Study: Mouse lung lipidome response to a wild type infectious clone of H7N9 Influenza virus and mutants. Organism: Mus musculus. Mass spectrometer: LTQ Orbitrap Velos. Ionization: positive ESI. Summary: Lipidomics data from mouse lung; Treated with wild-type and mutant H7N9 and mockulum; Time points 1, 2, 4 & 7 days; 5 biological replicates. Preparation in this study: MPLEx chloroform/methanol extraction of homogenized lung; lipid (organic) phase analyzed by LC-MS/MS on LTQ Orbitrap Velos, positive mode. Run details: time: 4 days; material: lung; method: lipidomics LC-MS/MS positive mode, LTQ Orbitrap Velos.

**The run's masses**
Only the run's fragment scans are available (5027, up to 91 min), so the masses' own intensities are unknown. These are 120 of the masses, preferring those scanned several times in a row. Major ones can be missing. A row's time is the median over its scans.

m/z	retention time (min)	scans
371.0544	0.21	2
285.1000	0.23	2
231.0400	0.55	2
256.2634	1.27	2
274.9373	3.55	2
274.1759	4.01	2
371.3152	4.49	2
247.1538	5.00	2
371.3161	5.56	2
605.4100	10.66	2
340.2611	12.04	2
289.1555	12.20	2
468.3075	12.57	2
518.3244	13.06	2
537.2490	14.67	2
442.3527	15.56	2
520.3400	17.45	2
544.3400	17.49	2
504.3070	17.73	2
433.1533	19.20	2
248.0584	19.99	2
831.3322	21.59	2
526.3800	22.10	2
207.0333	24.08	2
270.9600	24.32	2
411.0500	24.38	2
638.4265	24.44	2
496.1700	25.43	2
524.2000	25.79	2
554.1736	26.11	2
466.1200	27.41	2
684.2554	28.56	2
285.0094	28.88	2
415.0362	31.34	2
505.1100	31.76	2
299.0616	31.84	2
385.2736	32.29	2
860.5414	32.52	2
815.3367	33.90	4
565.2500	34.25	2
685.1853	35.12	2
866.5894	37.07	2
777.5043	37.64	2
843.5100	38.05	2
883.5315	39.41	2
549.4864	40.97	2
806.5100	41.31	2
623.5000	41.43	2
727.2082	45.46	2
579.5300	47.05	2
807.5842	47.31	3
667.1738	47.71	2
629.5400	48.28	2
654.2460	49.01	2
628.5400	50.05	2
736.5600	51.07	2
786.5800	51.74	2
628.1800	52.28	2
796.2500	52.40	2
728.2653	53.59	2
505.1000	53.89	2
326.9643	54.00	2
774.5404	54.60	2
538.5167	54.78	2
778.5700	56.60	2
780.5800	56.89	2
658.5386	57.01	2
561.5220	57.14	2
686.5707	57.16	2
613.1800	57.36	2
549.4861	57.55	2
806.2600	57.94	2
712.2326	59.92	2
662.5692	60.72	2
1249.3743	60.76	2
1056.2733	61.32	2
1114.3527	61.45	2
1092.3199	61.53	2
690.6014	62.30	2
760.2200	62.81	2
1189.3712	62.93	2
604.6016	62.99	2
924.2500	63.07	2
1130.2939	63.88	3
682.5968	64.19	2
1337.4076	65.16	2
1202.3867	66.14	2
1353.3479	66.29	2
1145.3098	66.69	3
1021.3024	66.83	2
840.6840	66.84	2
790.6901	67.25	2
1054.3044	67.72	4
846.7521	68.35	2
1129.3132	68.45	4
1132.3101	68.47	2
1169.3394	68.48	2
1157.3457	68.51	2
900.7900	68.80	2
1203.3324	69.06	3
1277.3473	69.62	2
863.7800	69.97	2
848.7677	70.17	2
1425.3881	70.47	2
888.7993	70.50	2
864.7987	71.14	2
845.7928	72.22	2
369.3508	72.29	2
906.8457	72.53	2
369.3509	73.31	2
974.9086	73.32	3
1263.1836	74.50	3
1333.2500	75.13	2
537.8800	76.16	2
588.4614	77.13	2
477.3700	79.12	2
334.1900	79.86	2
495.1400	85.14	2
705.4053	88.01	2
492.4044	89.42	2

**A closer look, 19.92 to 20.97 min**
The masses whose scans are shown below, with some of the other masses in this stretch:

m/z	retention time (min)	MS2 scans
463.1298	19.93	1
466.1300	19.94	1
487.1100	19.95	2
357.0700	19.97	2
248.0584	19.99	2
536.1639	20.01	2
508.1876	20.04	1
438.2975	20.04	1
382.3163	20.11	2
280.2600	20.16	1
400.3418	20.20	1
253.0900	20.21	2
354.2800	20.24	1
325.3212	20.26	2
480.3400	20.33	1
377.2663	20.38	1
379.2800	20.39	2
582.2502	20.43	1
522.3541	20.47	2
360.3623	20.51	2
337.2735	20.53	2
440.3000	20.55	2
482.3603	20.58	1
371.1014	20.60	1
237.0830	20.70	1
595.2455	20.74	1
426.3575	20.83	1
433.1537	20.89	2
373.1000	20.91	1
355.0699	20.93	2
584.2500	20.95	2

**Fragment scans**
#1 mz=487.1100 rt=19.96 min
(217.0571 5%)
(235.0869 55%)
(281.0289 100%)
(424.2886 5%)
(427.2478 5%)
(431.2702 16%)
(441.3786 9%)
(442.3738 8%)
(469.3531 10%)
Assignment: Ranked ion formulas (unconfirmed): C20H24ClN2O10+, score 0.11. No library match.

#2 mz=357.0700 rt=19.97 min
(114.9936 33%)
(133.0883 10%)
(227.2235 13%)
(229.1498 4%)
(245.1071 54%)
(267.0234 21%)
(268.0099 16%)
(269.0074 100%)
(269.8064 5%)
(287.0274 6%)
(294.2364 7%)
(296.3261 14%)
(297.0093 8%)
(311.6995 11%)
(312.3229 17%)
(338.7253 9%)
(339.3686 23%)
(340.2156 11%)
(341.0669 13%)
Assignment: Ranked ion formulas (unconfirmed): C18H14FN2O3S+, score 0.23. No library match.

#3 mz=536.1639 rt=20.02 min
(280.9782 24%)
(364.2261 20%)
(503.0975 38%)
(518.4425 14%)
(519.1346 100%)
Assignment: Likely siloxane background ion. This scan alone may not settle the call.

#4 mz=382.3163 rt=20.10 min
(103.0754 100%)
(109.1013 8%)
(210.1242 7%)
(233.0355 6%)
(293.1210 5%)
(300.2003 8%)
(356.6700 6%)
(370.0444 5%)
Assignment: Small ions: 109.1013 C8H13+, 103.0754 C5H11O2+. No confident formula. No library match.

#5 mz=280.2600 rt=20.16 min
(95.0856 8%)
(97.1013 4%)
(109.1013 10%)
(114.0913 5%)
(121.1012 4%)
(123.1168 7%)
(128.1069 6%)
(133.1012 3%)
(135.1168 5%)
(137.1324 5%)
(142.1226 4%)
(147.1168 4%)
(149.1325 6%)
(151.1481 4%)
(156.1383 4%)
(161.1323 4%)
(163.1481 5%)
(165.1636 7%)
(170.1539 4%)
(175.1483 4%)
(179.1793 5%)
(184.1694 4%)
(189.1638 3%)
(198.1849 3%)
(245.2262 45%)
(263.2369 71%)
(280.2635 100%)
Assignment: Tentative composition C18H34NO+.
Peak formulas, by exact mass: 95.0856 C7H11+; 97.1013 C7H13+; 109.1013 C8H13+; 114.0913 C6H12NO+; 121.1012 C9H13+; 123.1168 C9H15+; 128.1069 C7H14NO+; 133.1012 C10H13+; 135.1168 C10H15+; 137.1324 C10H17+; 142.1226 C8H16NO+; 147.1168 C11H15+; 149.1325 C11H17+; 151.1481 C11H19+; 156.1383 C9H18NO+; 163.1481 C12H19+; 165.1636 C12H21+; 170.1539 C10H20NO+; 179.1793 C13H23+; 184.1694 C11H22NO+ (loss of C7H12); 198.1849 C12H24NO+ (loss of C6H10); 245.2262 C18H29+ (loss of H2O + NH3); 263.2369 C18H31O+ (loss of NH3); 280.2635 C18H34NO+ (precursor)

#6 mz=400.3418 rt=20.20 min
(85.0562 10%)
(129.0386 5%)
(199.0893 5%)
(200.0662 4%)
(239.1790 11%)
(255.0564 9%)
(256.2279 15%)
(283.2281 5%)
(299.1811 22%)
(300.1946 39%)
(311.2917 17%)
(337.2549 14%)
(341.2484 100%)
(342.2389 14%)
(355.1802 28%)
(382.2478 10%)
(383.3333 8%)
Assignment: Tentative composition C23H46NO4+. Some main peaks are unassigned, so the spectrum may be mixed.

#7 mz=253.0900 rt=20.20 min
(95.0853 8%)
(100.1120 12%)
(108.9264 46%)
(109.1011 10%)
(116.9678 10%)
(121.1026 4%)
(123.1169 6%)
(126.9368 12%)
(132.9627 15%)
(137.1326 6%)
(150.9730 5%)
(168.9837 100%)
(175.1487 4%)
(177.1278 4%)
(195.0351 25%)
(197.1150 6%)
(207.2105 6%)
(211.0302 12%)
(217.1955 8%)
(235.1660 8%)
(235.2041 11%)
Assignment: Small ions: 123.1169 C9H15+, 109.1011 C8H13+, 95.0853 C7H11+. No confident formula. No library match.

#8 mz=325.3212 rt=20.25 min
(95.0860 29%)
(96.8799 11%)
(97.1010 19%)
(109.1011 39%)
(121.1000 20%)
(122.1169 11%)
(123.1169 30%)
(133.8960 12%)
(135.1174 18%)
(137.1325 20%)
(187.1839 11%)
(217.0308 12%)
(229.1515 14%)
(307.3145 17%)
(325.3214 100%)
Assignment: Tentative composition C20H41N2O+.
Peak formulas, by exact mass: 95.0860 C7H11+; 97.1010 C7H13+; 109.1011 C8H13+; 123.1169 C9H15+; 135.1174 C10H15+; 137.1325 C10H17+; 325.3214 C20H41N2O+ (precursor)

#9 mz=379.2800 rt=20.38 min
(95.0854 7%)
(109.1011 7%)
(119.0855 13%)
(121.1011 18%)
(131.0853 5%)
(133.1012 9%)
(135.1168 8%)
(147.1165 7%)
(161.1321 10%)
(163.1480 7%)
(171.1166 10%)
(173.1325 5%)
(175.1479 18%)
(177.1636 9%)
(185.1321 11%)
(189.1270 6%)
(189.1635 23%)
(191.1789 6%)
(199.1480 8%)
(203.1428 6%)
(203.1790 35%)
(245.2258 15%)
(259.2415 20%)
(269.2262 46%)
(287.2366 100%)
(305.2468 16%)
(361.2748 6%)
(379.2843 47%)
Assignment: Small ions: 173.1325 C13H17+, 171.1166 C13H15+, 163.1480 C12H19+, 161.1321 C12H17+, 147.1165 C11H15+, 135.1168 C10H15+, 133.1012 C10H13+, 131.0853 C10H11+, 121.1011 C9H13+, 119.0855 C9H11+, 109.1011 C8H13+, 95.0854 C7H11+. No confident formula. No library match.

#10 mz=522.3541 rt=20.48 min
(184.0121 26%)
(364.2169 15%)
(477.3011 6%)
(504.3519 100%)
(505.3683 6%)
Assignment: The ion is C26H53NO7P+. This scan alone may not settle the call. Some main peaks are unassigned, so the spectrum may be mixed.

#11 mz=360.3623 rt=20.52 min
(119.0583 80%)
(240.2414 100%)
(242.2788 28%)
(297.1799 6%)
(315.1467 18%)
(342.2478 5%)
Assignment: The ion is C25H46N+. This scan alone may not settle the call. Some main peaks are unassigned, so the spectrum may be mixed.

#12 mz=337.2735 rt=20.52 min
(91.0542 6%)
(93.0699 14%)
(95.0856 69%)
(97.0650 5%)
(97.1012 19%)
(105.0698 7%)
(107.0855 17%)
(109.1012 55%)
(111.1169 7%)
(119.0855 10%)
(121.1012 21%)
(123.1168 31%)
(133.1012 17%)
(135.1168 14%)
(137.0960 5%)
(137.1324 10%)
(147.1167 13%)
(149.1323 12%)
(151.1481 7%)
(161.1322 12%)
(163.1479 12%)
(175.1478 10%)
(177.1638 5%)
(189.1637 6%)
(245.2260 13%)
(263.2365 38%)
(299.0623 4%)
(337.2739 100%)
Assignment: Probably MG 18:2, C21H38O4, as [M+H-H2O]+.
Peak formulas, by exact mass: 91.0542 C7H7+; 93.0699 C7H9+; 95.0856 C7H11+; 97.0650 C6H9O+; 97.1012 C7H13+; 105.0698 C8H9+; 107.0855 C8H11+; 109.1012 C8H13+; 111.1169 C8H15+; 119.0855 C9H11+; 121.1012 C9H13+; 123.1168 C9H15+; 133.1012 C10H13+; 135.1168 C10H15+; 137.0960 C9H13O+; 137.1324 C10H17+; 147.1167 C11H15+; 149.1323 C11H17+; 151.1481 C11H19+; 161.1322 C12H17+; 163.1479 C12H19+; 175.1478 C13H19+; 177.1638 C13H21+; 189.1637 C14H21+; 245.2260 C18H29+ (loss of C3H8O3); 263.2365 C18H31O+ (loss of C3H6O2); 337.2739 C21H37O3+ (precursor)

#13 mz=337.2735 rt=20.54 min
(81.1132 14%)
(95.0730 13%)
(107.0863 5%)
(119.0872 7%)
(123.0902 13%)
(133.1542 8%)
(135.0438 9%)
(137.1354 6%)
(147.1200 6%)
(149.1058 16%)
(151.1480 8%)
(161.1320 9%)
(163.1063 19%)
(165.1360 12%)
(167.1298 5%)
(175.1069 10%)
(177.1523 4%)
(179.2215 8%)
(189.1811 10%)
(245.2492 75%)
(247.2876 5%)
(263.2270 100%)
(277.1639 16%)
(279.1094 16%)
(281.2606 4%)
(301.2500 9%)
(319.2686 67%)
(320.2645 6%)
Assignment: Tentative composition C21H37O3+. Some main peaks are unassigned, so the spectrum may be mixed.

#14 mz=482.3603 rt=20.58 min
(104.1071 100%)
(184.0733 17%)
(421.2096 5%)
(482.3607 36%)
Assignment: Small ions: 104.1071 C5H14NO+. Often a marker: 104.1071 (choline); isomers are possible. Ranked ion formulas (unconfirmed): C24H53NO6P+, score 0.34. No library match.

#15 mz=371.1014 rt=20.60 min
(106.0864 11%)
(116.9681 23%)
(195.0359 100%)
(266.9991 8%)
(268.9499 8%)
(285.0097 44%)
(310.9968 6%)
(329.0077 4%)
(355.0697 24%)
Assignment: Likely siloxane background ion.

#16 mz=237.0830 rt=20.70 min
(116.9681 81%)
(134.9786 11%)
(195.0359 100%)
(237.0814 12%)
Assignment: Likely inorganic or metal-containing ion.

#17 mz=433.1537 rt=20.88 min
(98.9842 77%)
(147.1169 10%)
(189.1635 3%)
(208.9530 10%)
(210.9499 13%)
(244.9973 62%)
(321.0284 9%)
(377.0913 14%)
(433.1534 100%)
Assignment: Mass differences fit C4H8 to 377.0913. Small ions: 147.1169 C11H15+. No confident formula. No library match.

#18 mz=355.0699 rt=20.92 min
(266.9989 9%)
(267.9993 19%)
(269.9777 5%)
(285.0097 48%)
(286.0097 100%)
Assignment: Likely siloxane background ion. This scan alone may not settle the call.

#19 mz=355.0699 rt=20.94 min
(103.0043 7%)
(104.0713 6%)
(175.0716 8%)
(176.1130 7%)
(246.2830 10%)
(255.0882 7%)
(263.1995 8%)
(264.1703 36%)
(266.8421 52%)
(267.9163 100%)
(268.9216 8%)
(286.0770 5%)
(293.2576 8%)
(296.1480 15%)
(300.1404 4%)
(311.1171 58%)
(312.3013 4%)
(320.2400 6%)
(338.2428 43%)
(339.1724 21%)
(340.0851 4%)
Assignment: Likely siloxane background ion. This scan alone may not settle the call.

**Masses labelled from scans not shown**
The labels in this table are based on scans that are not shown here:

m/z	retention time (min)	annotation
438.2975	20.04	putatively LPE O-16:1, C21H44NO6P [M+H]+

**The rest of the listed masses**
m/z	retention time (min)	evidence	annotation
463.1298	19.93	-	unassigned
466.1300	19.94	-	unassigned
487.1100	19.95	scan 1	unassigned
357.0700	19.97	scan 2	unassigned
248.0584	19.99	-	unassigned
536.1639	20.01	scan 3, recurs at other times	probably a siloxane background ion (perhaps background, or a peak's tail)
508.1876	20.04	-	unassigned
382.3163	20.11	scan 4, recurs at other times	unassigned (perhaps background, or a peak's tail)
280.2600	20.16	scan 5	tentatively C18H34NO+
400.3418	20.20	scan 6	tentatively C23H46NO4+ (the spectrum may be mixed)
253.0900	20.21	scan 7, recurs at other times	unassigned (perhaps background, or a peak's tail)
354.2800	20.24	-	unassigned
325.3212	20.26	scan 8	tentatively C20H41N2O+
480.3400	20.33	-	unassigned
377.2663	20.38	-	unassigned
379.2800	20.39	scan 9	unassigned
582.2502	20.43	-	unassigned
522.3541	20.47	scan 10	probably C26H53NO7P+ (the spectrum may be mixed)
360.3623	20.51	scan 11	probably C25H46N+ (the spectrum may be mixed)
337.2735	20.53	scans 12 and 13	likely MG 18:2, C21H38O4 [M+H-H2O]+
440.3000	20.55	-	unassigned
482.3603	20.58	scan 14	unassigned
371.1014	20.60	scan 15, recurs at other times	probably a siloxane background ion (perhaps background, or a peak's tail)
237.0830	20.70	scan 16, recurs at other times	probably an inorganic or metal-containing ion (perhaps background, or a peak's tail)
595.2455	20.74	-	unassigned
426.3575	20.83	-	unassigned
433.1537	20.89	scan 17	unassigned
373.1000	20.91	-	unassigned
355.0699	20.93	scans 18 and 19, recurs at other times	probably a siloxane background ion (perhaps background, or a peak's tail)
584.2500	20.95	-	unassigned